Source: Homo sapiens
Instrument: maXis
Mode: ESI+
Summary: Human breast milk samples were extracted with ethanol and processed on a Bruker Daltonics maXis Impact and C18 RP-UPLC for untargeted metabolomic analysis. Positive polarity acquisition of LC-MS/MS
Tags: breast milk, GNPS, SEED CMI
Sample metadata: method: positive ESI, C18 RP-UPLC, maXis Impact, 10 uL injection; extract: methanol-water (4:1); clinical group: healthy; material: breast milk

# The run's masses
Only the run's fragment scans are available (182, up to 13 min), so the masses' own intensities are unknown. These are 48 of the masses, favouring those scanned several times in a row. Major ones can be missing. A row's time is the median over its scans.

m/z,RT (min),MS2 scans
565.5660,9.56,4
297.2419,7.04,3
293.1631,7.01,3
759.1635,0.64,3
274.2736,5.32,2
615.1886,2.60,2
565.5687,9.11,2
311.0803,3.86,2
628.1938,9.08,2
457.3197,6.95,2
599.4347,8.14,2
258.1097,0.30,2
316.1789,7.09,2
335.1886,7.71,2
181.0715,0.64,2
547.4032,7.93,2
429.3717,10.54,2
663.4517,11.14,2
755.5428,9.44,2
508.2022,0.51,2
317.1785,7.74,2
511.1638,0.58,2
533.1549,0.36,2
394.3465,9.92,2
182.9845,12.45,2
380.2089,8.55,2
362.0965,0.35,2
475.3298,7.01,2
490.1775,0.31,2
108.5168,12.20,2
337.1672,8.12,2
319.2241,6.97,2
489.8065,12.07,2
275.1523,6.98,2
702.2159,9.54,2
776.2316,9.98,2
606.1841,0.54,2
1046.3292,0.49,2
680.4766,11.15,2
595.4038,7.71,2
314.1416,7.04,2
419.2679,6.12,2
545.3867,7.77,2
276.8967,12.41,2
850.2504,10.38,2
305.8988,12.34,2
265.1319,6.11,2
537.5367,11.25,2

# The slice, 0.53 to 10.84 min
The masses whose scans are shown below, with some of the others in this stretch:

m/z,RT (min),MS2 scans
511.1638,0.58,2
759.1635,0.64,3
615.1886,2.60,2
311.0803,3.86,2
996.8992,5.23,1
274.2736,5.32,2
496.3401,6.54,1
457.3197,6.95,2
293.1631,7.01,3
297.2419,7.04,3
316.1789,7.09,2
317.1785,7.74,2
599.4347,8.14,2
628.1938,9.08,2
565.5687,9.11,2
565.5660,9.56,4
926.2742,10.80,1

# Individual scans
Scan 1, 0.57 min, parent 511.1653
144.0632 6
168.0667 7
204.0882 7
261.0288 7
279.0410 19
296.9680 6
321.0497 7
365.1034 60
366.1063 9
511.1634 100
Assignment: Composition C18H32NaO15+; not identified further. A better scan would help confirm this.

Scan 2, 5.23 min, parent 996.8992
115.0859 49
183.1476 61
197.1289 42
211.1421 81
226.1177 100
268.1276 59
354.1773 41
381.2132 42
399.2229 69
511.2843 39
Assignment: Ion formula probably C64H118NO6+. A better scan would help confirm this. Much of the strong signal is not assigned to this ion.

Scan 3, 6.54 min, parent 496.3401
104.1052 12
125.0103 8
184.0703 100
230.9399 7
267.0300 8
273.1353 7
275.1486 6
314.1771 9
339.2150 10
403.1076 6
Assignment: Composition C24H51NO7P+; not identified further.

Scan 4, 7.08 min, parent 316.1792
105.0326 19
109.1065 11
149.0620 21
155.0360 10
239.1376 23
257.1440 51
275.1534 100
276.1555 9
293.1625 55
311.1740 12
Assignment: No confident match or formula.

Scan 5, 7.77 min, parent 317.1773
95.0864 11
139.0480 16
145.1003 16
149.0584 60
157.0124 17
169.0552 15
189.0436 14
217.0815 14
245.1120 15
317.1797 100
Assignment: Low-mass fragments fit 145.1003 C11H13+.

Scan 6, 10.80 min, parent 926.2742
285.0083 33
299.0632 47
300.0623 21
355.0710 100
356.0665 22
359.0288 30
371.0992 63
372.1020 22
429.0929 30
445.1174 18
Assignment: Likely siloxane background ion.

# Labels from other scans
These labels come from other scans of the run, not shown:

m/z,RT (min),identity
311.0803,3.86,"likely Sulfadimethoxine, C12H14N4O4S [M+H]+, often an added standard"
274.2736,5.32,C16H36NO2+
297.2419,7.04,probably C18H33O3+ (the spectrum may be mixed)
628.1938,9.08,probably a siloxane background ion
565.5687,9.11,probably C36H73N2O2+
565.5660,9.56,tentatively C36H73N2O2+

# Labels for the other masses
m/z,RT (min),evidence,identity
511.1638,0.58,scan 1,probably C18H32NaO15+
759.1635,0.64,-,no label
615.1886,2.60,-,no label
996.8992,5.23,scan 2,tentatively C64H118NO6+ (the spectrum may be mixed)
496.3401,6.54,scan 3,probably C24H51NO7P+
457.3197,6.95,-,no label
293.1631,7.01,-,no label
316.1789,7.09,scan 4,no label
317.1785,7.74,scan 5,no label
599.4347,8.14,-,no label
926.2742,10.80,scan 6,probably a siloxane background ion